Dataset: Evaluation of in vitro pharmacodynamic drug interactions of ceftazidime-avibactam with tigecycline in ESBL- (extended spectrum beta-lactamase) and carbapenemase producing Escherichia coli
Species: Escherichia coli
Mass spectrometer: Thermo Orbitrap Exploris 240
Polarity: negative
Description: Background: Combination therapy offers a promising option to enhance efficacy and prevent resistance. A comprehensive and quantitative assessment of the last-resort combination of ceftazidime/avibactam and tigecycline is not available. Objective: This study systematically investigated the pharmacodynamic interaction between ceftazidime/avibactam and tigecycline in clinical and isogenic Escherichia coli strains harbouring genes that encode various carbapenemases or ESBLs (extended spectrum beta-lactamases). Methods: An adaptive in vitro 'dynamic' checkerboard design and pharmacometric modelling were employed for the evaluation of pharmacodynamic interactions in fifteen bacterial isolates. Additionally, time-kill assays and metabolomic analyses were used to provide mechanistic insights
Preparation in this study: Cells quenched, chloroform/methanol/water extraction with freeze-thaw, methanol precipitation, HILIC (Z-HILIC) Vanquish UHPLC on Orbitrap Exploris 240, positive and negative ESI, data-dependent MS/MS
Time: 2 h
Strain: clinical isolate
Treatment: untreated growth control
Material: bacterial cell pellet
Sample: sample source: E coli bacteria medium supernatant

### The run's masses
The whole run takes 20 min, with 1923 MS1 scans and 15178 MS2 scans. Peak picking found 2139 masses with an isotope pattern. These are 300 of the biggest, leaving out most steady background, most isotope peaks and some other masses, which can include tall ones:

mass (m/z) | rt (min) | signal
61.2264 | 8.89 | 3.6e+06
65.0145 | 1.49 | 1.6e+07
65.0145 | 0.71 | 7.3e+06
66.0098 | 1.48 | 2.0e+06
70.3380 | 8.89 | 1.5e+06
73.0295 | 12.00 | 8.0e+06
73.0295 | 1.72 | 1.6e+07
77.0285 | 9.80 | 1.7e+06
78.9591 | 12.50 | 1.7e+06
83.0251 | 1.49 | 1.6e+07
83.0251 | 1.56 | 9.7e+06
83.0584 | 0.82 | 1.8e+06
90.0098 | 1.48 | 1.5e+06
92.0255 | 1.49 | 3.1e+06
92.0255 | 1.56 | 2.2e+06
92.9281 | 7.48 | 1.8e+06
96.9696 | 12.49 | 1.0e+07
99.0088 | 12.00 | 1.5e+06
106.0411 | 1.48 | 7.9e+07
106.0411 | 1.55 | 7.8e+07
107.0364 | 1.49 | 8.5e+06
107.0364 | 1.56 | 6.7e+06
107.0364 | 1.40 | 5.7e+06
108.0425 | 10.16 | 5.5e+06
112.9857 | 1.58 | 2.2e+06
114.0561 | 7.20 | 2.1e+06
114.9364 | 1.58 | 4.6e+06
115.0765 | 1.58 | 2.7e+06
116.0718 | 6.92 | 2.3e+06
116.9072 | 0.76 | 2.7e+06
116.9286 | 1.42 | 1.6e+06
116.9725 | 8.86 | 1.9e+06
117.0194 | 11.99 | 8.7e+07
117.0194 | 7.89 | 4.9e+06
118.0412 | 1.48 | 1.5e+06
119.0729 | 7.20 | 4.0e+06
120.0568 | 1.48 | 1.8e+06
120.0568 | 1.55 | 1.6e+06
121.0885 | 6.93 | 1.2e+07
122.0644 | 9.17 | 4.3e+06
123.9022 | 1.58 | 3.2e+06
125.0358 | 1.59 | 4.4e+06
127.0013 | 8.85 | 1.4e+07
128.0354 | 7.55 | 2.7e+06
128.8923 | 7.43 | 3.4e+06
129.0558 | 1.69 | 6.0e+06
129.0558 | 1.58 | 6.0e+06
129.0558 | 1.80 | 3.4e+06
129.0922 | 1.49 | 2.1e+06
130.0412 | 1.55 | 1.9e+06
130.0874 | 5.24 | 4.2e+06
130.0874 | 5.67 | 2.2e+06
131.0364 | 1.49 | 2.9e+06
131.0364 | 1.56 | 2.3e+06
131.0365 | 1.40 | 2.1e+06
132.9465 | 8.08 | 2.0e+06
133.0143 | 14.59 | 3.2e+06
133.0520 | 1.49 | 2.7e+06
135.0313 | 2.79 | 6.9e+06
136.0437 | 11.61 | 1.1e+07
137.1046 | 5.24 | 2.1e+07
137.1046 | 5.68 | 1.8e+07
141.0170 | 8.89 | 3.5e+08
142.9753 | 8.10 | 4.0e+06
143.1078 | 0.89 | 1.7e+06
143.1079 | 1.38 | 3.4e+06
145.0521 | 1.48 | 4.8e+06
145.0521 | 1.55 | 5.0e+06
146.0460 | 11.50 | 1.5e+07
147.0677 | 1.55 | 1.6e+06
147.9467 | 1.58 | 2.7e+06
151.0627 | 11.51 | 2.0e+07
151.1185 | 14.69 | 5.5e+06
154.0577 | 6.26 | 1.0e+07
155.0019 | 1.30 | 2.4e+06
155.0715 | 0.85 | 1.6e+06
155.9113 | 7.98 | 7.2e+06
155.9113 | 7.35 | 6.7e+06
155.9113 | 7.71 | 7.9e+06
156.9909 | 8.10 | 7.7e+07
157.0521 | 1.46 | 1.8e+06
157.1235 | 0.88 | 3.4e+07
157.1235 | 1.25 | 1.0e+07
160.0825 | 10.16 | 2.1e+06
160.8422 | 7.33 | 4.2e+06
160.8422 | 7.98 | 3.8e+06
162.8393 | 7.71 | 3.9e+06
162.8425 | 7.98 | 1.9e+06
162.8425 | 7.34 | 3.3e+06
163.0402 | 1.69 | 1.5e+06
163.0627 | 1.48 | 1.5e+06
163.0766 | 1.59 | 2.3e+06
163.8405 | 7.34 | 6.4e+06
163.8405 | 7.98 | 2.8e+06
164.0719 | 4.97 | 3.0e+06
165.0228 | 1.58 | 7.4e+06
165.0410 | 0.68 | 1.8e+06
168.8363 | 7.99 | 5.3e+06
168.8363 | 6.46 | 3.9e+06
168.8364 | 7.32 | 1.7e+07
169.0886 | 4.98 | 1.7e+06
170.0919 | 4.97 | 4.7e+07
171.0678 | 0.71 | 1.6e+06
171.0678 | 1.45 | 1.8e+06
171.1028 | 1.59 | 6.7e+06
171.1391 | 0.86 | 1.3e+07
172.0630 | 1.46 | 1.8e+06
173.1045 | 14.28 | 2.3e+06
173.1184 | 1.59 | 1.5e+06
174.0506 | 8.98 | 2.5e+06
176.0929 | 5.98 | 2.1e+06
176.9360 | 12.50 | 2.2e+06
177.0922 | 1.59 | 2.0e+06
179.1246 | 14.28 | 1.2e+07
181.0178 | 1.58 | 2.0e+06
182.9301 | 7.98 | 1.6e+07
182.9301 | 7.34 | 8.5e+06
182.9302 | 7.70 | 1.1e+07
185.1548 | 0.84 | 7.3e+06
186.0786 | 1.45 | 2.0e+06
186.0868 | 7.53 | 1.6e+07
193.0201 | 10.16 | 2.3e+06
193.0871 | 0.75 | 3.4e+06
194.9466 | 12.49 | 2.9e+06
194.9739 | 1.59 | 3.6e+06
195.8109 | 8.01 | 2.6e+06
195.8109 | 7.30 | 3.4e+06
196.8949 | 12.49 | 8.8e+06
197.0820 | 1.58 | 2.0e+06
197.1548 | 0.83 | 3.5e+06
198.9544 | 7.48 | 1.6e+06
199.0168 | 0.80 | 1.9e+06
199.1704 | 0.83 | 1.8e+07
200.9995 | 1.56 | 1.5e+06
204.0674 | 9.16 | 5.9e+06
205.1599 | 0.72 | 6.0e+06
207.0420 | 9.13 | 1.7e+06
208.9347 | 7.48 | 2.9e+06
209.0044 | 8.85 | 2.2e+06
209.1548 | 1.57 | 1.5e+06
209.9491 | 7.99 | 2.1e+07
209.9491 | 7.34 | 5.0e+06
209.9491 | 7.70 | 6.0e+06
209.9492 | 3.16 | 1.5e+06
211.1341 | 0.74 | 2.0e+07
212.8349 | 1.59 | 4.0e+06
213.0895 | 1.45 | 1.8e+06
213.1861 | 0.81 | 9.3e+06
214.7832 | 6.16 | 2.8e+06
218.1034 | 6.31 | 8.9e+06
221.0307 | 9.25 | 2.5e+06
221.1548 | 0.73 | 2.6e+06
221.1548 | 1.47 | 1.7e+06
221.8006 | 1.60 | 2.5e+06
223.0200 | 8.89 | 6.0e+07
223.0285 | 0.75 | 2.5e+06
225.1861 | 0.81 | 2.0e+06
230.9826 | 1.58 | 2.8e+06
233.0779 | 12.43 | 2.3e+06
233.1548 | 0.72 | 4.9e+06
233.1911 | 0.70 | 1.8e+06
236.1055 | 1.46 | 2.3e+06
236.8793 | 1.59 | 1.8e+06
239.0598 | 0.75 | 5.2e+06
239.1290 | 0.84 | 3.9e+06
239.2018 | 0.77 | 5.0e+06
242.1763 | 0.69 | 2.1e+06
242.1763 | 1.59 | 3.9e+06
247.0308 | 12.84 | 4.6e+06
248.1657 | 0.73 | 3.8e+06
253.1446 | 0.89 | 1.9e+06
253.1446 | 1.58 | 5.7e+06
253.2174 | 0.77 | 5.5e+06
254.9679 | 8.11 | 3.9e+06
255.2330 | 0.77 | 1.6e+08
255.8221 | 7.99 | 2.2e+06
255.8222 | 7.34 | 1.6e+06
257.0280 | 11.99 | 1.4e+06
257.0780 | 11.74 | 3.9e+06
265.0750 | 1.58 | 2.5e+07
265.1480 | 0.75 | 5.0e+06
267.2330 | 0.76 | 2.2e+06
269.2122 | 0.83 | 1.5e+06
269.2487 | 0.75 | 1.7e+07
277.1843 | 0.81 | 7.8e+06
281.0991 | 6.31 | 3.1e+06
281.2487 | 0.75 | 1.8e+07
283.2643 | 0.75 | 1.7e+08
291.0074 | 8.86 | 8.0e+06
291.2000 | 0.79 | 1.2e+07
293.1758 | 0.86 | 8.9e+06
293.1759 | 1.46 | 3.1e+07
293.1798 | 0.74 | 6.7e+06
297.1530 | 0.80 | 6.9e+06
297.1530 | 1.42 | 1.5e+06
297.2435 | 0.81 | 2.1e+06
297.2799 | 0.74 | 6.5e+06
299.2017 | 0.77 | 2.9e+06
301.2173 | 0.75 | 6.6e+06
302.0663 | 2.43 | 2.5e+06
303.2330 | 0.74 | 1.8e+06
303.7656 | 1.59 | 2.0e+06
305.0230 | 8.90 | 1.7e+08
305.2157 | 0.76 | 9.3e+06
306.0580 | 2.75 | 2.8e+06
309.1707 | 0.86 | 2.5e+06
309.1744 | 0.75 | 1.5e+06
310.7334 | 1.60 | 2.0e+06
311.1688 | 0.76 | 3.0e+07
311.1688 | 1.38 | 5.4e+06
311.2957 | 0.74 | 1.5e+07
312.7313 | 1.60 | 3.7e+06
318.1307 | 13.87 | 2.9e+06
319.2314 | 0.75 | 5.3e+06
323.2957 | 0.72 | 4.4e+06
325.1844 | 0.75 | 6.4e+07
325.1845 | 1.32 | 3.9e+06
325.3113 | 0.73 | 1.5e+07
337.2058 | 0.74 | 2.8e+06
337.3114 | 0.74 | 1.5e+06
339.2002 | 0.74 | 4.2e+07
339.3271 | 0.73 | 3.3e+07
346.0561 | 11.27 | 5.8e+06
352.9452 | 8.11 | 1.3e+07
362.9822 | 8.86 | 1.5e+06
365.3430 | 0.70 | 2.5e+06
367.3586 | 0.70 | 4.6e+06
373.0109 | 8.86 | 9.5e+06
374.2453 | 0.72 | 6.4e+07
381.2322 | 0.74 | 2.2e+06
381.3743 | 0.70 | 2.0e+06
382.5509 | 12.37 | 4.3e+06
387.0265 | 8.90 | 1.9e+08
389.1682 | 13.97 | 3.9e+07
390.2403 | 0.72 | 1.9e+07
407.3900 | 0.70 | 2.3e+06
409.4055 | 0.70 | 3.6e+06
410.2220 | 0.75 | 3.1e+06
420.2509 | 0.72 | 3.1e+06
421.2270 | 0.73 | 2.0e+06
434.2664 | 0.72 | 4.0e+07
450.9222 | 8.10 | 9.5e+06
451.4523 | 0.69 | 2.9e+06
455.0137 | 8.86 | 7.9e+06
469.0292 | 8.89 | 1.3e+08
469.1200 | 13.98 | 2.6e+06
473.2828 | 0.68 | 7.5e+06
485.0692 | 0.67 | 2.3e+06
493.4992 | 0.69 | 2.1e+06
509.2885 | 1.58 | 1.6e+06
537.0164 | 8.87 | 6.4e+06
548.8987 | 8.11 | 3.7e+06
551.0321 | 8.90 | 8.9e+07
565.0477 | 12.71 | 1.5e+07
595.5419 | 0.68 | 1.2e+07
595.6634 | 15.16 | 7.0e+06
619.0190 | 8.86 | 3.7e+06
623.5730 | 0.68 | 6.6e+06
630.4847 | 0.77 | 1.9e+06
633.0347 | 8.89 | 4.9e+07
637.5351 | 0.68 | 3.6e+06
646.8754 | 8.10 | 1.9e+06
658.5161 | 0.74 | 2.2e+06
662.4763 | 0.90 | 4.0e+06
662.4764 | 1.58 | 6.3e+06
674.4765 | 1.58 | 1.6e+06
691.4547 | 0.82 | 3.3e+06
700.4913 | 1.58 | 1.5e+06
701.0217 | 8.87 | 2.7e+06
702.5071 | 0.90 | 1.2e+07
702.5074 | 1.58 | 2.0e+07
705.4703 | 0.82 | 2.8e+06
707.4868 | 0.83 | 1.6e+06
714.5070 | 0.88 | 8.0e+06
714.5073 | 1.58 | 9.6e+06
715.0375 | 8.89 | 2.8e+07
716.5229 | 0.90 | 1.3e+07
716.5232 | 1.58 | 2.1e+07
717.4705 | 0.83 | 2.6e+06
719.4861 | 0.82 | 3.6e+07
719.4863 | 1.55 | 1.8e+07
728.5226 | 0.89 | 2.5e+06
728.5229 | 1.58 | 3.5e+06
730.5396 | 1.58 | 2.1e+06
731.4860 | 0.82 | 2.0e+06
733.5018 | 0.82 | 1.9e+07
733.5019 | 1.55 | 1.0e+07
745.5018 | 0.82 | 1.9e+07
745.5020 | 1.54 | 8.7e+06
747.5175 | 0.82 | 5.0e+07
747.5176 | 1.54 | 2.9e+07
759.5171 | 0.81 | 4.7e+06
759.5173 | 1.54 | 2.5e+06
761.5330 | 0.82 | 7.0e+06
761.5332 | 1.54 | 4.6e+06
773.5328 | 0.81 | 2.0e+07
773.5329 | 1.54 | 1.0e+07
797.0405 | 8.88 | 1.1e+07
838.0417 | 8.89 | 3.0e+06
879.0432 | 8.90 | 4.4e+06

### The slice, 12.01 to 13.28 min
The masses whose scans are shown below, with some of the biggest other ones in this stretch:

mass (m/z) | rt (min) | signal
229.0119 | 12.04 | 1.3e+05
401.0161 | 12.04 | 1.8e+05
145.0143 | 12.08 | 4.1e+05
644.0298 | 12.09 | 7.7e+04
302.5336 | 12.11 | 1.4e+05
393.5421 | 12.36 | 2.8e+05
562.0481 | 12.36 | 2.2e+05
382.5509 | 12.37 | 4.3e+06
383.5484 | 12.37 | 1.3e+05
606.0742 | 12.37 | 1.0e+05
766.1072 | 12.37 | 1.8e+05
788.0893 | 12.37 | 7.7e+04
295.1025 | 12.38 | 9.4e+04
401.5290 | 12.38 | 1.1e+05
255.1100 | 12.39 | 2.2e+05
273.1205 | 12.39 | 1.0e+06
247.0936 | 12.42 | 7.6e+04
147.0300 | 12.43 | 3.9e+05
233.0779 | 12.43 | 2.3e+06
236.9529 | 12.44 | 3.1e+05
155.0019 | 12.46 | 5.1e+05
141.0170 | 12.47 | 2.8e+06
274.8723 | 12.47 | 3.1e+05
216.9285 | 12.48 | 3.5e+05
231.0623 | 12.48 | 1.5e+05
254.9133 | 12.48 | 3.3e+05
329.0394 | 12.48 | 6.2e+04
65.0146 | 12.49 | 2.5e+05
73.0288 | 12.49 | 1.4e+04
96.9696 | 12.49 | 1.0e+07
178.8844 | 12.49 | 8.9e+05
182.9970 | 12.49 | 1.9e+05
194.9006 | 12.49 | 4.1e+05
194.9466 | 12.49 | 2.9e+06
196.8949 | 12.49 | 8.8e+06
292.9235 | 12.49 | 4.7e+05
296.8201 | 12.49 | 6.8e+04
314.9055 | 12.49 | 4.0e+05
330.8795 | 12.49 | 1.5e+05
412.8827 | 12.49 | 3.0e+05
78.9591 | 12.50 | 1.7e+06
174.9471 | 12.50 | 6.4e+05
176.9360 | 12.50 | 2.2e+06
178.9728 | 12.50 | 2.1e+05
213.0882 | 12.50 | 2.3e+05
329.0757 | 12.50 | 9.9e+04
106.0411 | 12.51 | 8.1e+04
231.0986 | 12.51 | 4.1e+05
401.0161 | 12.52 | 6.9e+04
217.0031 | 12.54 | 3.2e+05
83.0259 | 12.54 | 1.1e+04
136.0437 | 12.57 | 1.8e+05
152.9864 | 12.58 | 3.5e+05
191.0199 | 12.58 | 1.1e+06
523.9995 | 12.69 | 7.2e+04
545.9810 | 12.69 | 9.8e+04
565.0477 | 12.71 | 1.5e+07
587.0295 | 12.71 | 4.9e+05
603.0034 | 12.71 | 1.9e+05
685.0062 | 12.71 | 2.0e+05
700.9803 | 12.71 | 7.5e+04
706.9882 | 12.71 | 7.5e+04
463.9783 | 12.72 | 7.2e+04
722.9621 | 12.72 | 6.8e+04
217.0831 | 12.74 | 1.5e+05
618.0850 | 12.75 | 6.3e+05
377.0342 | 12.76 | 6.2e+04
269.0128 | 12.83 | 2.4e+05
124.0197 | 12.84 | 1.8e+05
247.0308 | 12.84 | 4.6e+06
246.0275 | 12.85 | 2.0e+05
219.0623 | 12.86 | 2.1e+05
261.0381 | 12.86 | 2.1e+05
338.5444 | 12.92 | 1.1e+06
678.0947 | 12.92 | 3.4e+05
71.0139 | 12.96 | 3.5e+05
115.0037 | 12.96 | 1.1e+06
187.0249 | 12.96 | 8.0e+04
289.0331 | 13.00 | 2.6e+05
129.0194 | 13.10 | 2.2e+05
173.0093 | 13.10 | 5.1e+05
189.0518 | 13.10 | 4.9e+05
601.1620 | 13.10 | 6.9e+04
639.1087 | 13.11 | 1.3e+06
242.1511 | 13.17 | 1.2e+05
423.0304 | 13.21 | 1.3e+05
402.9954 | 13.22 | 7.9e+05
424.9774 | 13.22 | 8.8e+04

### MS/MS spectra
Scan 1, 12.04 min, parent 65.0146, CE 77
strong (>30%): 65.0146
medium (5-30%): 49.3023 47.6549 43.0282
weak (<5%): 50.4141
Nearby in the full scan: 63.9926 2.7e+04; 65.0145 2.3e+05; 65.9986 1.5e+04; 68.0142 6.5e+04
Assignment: Ion formula probably C3HN2-. Possibly formed in the source.

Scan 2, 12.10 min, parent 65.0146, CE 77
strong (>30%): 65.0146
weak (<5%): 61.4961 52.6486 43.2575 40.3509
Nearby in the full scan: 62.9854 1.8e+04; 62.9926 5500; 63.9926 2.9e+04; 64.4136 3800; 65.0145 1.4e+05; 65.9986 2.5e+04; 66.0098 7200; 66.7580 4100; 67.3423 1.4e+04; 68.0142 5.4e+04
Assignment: Ion formula probably C3HN2-. This scan alone may not settle the call.

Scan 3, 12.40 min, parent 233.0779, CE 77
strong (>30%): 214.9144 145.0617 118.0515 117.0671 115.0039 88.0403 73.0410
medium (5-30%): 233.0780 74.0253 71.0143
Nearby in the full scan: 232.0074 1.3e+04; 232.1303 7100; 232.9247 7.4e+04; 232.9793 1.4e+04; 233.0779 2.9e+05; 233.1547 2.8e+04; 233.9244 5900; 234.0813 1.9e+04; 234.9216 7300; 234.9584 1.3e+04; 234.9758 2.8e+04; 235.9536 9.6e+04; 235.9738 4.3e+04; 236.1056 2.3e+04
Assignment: Tentatively Thr-Asp, CC(O)C(N)C(=O)NC(CC(=O)O)C(=O)O or a related isomer (C8H14N2O6, [M-H]-). Estimated probability 0.51. Class: Carboxylic acids and derivatives.
Assigned peaks:
m/z 71.0143 C3H3O2-
m/z 73.0410 C2H5N2O-
m/z 74.0253 C2H4NO2-
m/z 88.0403 C3H6NO2-
m/z 115.0039 C4H3O4-
m/z 117.0671 C4H9N2O2-
m/z 118.0515 C4H8NO3-
m/z 145.0617 C5H9N2O3- (loss of C3H4O3)
m/z 233.0780 C8H13N2O6- (precursor)

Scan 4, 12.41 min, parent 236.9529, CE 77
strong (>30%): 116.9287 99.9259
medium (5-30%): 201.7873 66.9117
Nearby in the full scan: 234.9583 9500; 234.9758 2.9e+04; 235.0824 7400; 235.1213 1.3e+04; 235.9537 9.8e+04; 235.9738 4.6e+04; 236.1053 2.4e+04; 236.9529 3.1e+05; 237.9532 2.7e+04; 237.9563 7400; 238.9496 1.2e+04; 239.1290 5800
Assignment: Likely inorganic or metal-containing ion. This scan alone may not settle the call. Estimated probability 0.78.

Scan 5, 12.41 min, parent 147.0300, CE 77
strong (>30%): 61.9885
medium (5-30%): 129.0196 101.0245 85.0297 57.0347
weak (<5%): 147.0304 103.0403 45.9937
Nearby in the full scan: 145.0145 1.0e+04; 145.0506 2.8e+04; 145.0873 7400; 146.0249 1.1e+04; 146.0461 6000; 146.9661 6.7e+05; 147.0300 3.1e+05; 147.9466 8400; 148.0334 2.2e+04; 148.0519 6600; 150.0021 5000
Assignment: Ion formula C5H7O5-; adduct and structure open. Much of the strong signal is not assigned to this ion. The spectrum may be mixed.

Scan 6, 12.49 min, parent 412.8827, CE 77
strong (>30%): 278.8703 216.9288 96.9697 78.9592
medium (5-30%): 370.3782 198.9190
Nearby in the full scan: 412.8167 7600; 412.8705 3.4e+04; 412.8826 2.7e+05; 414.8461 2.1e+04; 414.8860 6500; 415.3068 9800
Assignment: Likely inorganic or metal-containing ion. Estimated probability 0.80.

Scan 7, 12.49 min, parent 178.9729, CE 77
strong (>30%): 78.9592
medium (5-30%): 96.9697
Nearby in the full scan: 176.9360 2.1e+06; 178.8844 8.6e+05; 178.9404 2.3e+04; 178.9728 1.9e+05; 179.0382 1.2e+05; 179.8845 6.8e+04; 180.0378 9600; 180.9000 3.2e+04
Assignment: Ion formula probably C2H5NaO6P-. Another ion of the same compound would help confirm this. Estimated probability 0.68. The spectrum may be mixed.
Assigned peaks:
m/z 78.9592 O3P-
m/z 96.9697 H2O4P- (loss of C2H3NaO2)

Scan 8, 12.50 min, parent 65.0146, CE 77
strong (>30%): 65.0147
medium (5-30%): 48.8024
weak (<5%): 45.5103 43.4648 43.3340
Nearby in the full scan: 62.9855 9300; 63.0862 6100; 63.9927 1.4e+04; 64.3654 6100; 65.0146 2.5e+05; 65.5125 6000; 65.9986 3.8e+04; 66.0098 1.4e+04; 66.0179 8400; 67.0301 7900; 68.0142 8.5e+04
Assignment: Ion formula probably C3HN2-. This scan alone may not settle the call.

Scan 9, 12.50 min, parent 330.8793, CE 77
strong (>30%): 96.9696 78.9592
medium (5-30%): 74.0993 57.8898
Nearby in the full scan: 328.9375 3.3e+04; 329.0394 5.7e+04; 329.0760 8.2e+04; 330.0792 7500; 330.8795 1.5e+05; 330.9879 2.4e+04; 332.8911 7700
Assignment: Likely inorganic or metal-containing ion. Estimated probability 0.65.

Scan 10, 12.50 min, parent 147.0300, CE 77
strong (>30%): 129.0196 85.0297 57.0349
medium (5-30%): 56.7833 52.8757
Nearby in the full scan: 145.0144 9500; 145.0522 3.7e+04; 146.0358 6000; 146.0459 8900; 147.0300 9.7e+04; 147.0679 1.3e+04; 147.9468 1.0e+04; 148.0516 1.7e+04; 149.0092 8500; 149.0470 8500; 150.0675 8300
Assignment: Ion formula C5H7O5-; adduct and structure open. Estimated probability 0.92.
Assigned peaks:
m/z 57.0349 C3H5O- (loss of C2H2O4)
m/z 85.0297 C4H5O2- (loss of CH2O3)
m/z 129.0196 C5H5O4- (loss of H2O)

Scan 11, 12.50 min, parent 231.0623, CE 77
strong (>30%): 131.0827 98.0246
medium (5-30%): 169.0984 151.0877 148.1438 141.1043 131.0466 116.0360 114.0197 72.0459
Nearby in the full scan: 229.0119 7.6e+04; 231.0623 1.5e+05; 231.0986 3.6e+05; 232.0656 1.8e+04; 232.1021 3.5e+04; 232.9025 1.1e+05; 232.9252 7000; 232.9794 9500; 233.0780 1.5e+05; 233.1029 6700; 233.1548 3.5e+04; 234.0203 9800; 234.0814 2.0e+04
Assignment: Ion formula probably C8H11N2O6-. Estimated probability 0.74. The spectrum may be mixed.
Assigned peaks:
m/z 72.0459 C3H6NO-
m/z 98.0246 C4H4NO2-
m/z 114.0197 C4H4NO3-
m/z 116.0360 C4H6NO3-
m/z 131.0466 C4H7N2O3-
m/z 131.0827 C5H11N2O2- (loss of C3O4)

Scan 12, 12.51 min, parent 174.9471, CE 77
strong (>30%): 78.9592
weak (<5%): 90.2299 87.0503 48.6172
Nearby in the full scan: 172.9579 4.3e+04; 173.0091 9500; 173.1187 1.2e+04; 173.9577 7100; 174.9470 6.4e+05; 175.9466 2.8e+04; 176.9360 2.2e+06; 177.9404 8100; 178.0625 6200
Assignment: Ion formula probably CH4O6PS-. This scan alone may not settle the call. Estimated probability 0.70.
Assigned peaks:
m/z 78.9592 O3P- (loss of CH4O3S)

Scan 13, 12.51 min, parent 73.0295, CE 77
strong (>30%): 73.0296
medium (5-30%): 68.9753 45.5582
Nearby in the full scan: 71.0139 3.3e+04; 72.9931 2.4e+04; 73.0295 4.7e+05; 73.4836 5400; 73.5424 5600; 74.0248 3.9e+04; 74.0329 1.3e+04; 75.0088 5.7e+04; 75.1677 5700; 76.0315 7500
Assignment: Ion formula probably C3H5O2-. This scan alone may not settle the call.

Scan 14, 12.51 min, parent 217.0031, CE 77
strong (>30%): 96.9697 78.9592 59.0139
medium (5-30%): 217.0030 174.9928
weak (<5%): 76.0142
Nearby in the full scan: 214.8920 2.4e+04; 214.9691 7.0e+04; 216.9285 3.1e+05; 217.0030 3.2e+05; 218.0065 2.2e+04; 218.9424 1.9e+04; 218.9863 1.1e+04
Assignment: Likely inorganic or metal-containing ion. This scan alone may not settle the call. Estimated probability 0.78.

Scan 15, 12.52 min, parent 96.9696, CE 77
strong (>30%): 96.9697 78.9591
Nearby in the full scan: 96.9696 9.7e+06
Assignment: Ion formula CH2ClO3-; adduct and structure open. This scan alone may not settle the call. Estimated probability 0.91.
Assigned peaks:
m/z 78.9591 CClO2- (loss of H2O)
m/z 96.9697 CH2ClO3- (precursor)
Chance of each structure for CH3ClO3 [M-H]-:
chloromethanetriol, OC(O)(O)Cl, p=30%
chloro(trioxidanyl)methane, OOOCCl, p=4%
none of these, p=66%

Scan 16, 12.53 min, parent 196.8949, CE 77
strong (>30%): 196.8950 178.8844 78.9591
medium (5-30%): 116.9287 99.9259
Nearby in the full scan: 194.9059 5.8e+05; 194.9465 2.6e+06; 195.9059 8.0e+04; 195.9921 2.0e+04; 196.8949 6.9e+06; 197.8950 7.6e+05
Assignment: Likely inorganic or metal-containing ion. Estimated probability 0.80.

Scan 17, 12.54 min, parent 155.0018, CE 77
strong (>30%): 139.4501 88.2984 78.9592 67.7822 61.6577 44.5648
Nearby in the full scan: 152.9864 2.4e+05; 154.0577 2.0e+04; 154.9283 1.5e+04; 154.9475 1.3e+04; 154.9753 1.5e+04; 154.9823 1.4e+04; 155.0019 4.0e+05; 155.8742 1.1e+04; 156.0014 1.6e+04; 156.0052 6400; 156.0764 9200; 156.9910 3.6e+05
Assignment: Ion formula probably C3H7O5S-. This scan alone may not settle the call. Much of the strong signal is not assigned to this ion.

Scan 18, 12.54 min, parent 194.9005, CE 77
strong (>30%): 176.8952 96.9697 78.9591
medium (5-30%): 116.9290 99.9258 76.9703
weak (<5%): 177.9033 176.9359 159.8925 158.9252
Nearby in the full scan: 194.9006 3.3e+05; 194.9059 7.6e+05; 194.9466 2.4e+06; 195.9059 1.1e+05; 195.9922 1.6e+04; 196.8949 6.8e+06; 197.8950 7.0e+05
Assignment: Likely inorganic or metal-containing ion. Estimated probability 0.80. The spectrum may be mixed.

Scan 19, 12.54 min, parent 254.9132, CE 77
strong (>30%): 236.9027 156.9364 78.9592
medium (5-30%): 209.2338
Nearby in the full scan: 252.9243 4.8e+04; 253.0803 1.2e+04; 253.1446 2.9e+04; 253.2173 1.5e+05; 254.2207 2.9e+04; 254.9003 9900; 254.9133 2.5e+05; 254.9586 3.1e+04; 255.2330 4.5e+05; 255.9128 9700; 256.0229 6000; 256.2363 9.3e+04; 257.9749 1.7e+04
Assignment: Likely inorganic or metal-containing ion. Estimated probability 0.80. The spectrum may be mixed.

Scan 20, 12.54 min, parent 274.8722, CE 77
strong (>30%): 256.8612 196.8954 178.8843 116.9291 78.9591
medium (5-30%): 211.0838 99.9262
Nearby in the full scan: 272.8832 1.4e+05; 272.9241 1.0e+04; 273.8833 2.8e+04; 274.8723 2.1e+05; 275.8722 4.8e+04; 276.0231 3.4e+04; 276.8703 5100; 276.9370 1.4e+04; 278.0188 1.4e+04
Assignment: Likely inorganic or metal-containing ion. Estimated probability 0.80.

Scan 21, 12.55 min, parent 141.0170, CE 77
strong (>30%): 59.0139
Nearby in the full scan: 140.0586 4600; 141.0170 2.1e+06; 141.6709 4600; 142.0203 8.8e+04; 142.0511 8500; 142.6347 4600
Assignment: Ion formula probably C4H6NaO4-. Another ion of the same compound would help confirm this. Estimated probability 0.84.
Assigned peaks:
m/z 59.0139 C2H3O2- (loss of C2H3NaO2)

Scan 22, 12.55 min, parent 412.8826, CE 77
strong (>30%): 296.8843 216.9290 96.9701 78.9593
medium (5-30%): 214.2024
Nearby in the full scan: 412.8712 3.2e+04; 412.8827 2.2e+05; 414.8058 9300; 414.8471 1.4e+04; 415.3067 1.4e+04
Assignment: Likely inorganic or metal-containing ion. Estimated probability 0.80.

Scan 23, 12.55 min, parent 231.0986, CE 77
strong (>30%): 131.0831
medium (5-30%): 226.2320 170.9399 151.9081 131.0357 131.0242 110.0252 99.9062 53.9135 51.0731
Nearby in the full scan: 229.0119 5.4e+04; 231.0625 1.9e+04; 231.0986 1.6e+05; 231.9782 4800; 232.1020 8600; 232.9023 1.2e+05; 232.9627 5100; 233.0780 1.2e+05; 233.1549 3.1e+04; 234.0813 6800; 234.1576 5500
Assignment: Likely formula C9H16N2O5 ([M-H]-, ion C9H15N2O5-). Much of the strong signal is not assigned to this ion.

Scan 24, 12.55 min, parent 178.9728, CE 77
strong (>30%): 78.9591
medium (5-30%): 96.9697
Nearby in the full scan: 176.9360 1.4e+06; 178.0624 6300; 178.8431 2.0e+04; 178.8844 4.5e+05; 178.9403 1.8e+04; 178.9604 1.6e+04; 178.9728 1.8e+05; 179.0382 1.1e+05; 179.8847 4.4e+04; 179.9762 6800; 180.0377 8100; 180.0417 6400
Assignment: Likely inorganic or metal-containing ion. Estimated probability 0.65. The spectrum may be mixed.

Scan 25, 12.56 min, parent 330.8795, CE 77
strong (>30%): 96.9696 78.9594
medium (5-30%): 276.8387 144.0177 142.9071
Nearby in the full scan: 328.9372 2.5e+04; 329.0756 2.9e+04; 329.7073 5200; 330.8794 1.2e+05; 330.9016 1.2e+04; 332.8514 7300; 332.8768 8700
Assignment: Likely inorganic or metal-containing ion. This scan alone may not settle the call. Estimated probability 0.78.

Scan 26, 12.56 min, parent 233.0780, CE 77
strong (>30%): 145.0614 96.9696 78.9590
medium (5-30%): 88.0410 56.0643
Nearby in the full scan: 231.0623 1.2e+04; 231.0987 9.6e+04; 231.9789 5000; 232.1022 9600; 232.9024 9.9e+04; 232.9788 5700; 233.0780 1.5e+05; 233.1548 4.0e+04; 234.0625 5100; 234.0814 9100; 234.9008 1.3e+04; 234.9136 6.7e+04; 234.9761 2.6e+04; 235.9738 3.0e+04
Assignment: Ion formula C8H13N2O6-; adduct and structure open. This scan alone may not settle the call. Much of the strong signal is not assigned to this ion.

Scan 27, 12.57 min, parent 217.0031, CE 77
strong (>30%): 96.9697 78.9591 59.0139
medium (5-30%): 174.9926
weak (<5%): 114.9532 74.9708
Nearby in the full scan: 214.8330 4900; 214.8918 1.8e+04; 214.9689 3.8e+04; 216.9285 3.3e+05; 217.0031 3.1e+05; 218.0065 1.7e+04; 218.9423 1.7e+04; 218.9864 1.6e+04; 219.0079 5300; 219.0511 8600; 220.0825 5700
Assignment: Likely inorganic or metal-containing ion. This scan alone may not settle the call. Estimated probability 0.78. The spectrum may be mixed.

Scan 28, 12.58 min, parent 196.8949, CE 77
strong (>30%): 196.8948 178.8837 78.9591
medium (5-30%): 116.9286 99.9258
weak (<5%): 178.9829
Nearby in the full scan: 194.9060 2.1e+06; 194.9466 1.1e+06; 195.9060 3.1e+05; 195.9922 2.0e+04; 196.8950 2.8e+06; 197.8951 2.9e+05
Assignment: Likely inorganic or metal-containing ion. Estimated probability 0.80.

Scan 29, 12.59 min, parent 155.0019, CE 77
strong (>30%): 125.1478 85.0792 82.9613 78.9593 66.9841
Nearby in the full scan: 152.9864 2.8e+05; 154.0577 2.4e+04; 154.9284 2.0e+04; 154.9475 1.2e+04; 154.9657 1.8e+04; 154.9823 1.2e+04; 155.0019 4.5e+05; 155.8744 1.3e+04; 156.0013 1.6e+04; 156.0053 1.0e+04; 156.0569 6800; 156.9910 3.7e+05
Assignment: Likely inorganic or metal-containing ion. Estimated probability 0.65.

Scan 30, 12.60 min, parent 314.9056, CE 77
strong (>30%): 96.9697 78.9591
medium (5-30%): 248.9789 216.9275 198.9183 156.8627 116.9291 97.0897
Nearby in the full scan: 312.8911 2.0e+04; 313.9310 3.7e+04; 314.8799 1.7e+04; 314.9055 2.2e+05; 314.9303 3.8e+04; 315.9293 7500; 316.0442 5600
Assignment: Likely inorganic or metal-containing ion. Estimated probability 0.80.

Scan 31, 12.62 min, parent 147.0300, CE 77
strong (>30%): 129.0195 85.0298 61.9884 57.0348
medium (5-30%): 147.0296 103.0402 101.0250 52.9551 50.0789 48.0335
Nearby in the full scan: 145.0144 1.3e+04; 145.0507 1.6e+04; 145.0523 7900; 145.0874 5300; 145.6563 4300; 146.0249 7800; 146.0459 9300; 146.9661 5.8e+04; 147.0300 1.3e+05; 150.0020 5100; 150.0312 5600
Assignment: Ion formula C5H7O5-; adduct and structure open. Estimated probability 1.00. Class: Hydroxy acids and derivatives.
Assigned peaks:
m/z 57.0348 C3H5O- (loss of C2H2O4)
m/z 85.0298 C4H5O2- (loss of CH2O3)
m/z 101.0250 C4H5O3- (loss of CH2O2)
m/z 103.0402 C4H7O3- (loss of CO2)
m/z 129.0195 C5H5O4- (loss of H2O)
m/z 147.0296 C5H7O5- (precursor)

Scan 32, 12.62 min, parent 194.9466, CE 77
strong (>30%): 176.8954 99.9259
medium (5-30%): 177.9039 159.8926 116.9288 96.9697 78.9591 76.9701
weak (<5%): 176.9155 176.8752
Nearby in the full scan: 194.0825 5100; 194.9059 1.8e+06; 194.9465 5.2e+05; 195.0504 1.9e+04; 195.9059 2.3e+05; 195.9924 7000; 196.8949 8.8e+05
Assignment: Likely inorganic or metal-containing ion. Estimated probability 0.80. The spectrum may be mixed.

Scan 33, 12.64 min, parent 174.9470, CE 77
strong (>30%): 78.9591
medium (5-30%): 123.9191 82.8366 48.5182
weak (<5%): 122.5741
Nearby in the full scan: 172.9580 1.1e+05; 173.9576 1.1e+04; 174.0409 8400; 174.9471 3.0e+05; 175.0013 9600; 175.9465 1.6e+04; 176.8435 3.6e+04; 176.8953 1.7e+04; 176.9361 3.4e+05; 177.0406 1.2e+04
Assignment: Ion formula probably CH4O6PS-. This scan alone may not settle the call. Estimated probability 0.70.
Assigned peaks:
m/z 78.9591 O3P- (loss of CH4O3S)

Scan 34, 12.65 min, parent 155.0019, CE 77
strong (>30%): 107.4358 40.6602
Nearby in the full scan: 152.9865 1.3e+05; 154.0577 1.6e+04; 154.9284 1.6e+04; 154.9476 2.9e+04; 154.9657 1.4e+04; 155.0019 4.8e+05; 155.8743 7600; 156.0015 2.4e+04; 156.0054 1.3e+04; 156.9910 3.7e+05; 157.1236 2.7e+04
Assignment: Ion formula probably C3H7O5S-. This scan alone may not settle the call.

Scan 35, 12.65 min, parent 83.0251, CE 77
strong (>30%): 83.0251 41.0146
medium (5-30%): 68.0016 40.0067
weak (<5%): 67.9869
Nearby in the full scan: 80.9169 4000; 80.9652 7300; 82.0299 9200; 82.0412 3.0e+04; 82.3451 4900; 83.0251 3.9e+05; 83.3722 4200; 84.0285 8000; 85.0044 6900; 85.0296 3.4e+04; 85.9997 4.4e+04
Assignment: Likely formula C3H4N2O ([M-H]-, ion C3H3N2O-). Estimated probability 0.99.
Assigned peaks:
m/z 68.0016 C2N2O-•
m/z 83.0251 C3H3N2O- (precursor)
Chance of each structure for C3H4N2O [M-H]-:
N-cyanoacetamide, CC(=O)NC#N, p=43%
none of these, p=57%

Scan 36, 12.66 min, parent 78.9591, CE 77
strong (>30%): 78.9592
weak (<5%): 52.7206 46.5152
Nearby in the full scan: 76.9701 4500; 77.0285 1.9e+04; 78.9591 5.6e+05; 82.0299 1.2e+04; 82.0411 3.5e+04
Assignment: Comes out with scan 15, whose fragments include this mass, so it may be a piece formed before the scan. Without that clue: Ion formula probably CClO2-. This scan alone may not settle the call.

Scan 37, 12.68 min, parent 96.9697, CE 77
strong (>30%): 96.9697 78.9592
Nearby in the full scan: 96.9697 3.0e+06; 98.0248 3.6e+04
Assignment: Ion formula CH2ClO3-; adduct and structure open. This scan alone may not settle the call. Estimated probability 0.91.
Assigned peaks:
m/z 78.9592 CClO2- (loss of H2O)
m/z 96.9697 CH2ClO3- (precursor)
Chance of each structure for CH3ClO3 [M-H]-:
chloromethanetriol, OC(O)(O)Cl, p=30%
none of these, p=70%

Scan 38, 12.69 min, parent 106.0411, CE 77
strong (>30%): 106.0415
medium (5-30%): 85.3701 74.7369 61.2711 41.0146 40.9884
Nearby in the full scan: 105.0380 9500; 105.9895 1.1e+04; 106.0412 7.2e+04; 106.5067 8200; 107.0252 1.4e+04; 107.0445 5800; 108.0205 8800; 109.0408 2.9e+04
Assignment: Ion formula C5H4N3-; adduct and structure open.

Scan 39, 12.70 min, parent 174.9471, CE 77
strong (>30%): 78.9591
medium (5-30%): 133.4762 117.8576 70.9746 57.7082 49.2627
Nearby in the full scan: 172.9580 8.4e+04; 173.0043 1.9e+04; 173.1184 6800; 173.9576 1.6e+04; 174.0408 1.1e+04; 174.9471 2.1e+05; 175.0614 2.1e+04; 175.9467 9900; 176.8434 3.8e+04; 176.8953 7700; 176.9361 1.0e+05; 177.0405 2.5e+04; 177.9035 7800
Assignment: Ion formula probably CH4O6PS-. This scan alone may not settle the call. Estimated probability 0.70.
Assigned peaks:
m/z 78.9591 O3P- (loss of CH4O3S)

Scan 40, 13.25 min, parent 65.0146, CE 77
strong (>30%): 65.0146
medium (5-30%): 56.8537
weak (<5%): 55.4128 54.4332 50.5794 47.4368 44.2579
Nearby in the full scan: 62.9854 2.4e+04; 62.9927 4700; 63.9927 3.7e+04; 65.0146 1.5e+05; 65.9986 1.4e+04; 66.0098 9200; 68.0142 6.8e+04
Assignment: Ion formula C3HN2-; adduct and structure open. This scan alone may not settle the call.

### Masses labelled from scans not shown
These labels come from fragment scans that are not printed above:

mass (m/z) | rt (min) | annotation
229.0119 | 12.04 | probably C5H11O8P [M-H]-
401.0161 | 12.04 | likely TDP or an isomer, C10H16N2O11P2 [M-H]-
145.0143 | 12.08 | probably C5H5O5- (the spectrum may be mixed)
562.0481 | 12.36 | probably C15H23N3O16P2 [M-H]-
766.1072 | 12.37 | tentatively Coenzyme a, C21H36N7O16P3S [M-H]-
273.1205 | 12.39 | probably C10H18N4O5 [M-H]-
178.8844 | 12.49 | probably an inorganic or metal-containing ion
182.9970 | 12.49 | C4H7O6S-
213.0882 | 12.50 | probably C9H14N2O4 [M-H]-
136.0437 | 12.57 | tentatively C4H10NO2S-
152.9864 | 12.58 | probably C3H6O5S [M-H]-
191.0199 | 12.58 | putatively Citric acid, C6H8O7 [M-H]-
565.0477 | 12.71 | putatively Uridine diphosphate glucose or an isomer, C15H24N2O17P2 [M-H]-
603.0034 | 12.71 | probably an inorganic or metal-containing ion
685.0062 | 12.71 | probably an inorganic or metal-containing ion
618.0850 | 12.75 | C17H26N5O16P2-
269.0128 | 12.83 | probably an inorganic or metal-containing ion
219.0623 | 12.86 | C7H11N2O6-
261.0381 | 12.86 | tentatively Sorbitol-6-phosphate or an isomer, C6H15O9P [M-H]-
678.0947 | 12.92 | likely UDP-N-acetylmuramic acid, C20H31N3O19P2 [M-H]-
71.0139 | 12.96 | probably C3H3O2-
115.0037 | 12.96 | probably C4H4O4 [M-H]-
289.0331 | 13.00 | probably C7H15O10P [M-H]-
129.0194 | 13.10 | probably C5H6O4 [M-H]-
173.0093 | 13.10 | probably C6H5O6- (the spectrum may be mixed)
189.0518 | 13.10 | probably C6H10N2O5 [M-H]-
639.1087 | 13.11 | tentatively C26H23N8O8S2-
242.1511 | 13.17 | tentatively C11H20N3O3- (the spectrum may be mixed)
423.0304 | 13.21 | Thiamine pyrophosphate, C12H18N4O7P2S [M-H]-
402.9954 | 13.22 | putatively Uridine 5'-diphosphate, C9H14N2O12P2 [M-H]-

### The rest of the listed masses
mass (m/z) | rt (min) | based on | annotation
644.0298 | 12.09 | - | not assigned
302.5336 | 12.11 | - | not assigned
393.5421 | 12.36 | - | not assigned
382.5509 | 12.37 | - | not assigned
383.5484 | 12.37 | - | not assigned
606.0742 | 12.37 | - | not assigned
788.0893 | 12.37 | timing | probably [M+Na-2H]- of the molecule that gives 766.1072 (tentatively Coenzyme a)
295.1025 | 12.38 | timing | probably [M+Na-2H]- of the molecule that gives 273.1205 (C10H18N4O5)
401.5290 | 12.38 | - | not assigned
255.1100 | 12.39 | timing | probably [M-H-H2O]- of the molecule that gives 273.1205 (C10H18N4O5)
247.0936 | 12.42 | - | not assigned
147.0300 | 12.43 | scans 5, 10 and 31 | probably C5H7O5- (the spectrum may be mixed)
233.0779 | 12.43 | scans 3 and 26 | tentatively Thr-Asp or an isomer, C8H14N2O6 [M-H]-
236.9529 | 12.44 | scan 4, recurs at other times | probably an inorganic or metal-containing ion (perhaps background, or a peak's tail)
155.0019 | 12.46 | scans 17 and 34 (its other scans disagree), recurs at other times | tentatively C3H7O5S- (the spectrum may be mixed) (perhaps background, or a peak's tail)
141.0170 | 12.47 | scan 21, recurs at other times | tentatively C4H6NaO4- (perhaps background, or a peak's tail)
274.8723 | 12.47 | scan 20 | probably an inorganic or metal-containing ion
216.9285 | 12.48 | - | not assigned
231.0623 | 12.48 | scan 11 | tentatively C8H11N2O6- (the spectrum may be mixed)
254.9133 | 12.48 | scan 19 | probably an inorganic or metal-containing ion
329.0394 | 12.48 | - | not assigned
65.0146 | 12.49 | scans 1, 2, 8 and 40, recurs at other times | tentatively C3HN2- (perhaps background, or a peak's tail)
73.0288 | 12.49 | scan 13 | tentatively C3H5O2-
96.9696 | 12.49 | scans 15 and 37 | probably CH2ClO3-
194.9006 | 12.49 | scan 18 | probably an inorganic or metal-containing ion
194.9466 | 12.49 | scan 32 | probably an inorganic or metal-containing ion
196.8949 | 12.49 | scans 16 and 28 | probably an inorganic or metal-containing ion
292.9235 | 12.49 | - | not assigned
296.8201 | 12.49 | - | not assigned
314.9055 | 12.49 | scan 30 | probably an inorganic or metal-containing ion
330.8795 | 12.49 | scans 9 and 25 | probably an inorganic or metal-containing ion
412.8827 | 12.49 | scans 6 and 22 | probably an inorganic or metal-containing ion
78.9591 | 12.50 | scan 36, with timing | CClO2-, probably an in-source fragment of the molecule that gives 96.9696 (CH2ClO3-)
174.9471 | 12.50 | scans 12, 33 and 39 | tentatively CH4O6PS-
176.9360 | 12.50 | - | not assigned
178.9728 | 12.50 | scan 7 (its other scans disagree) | tentatively C2H5NaO6P- (the spectrum may be mixed)
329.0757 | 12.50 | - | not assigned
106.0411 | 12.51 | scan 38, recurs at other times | probably C5H4N3- (perhaps background, or a peak's tail)
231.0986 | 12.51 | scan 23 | probably C9H16N2O5 [M-H]- (the spectrum may be mixed)
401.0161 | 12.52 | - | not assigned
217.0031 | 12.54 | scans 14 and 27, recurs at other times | probably an inorganic or metal-containing ion (perhaps background, or a peak's tail)
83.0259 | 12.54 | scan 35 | probably C3H4N2O [M-H]-
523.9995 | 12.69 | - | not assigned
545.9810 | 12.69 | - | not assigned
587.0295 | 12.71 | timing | probably [M+Na-2H]- of the molecule that gives 565.0477 (putatively Uridine diphosphate glucose or an isomer)
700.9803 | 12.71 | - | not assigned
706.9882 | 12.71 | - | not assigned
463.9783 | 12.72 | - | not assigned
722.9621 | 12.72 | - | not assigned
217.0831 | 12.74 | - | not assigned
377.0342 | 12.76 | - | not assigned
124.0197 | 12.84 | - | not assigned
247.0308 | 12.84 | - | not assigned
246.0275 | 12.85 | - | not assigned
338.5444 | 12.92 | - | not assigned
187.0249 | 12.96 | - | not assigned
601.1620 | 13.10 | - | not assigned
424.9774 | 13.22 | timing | probably [M+Na-2H]- of the molecule that gives 402.9954 (putatively Uridine 5'-diphosphate)

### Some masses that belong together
- At 12.37 min, 2 masses probably come from one molecule, tentatively Coenzyme a (C21H36N7O16P3S): 766.1072 [M-H]- and 788.0893 [M+Na-2H]-.
- At 12.39 min, 3 masses probably come from one molecule, C10H18N4O5: 273.1205 [M-H]-, 295.1025 [M+Na-2H]- and 255.1100 [M-H-H2O]-.
- At 12.71 min, 2 masses probably come from one molecule, putatively Uridine diphosphate glucose or an isomer (C15H24N2O17P2): 565.0477 [M-H]- and 587.0295 [M+Na-2H]-.
- At 13.22 min, 2 masses probably come from one molecule, putatively Uridine 5'-diphosphate (C9H14N2O12P2): 402.9954 [M-H]- and 424.9774 [M+Na-2H]-.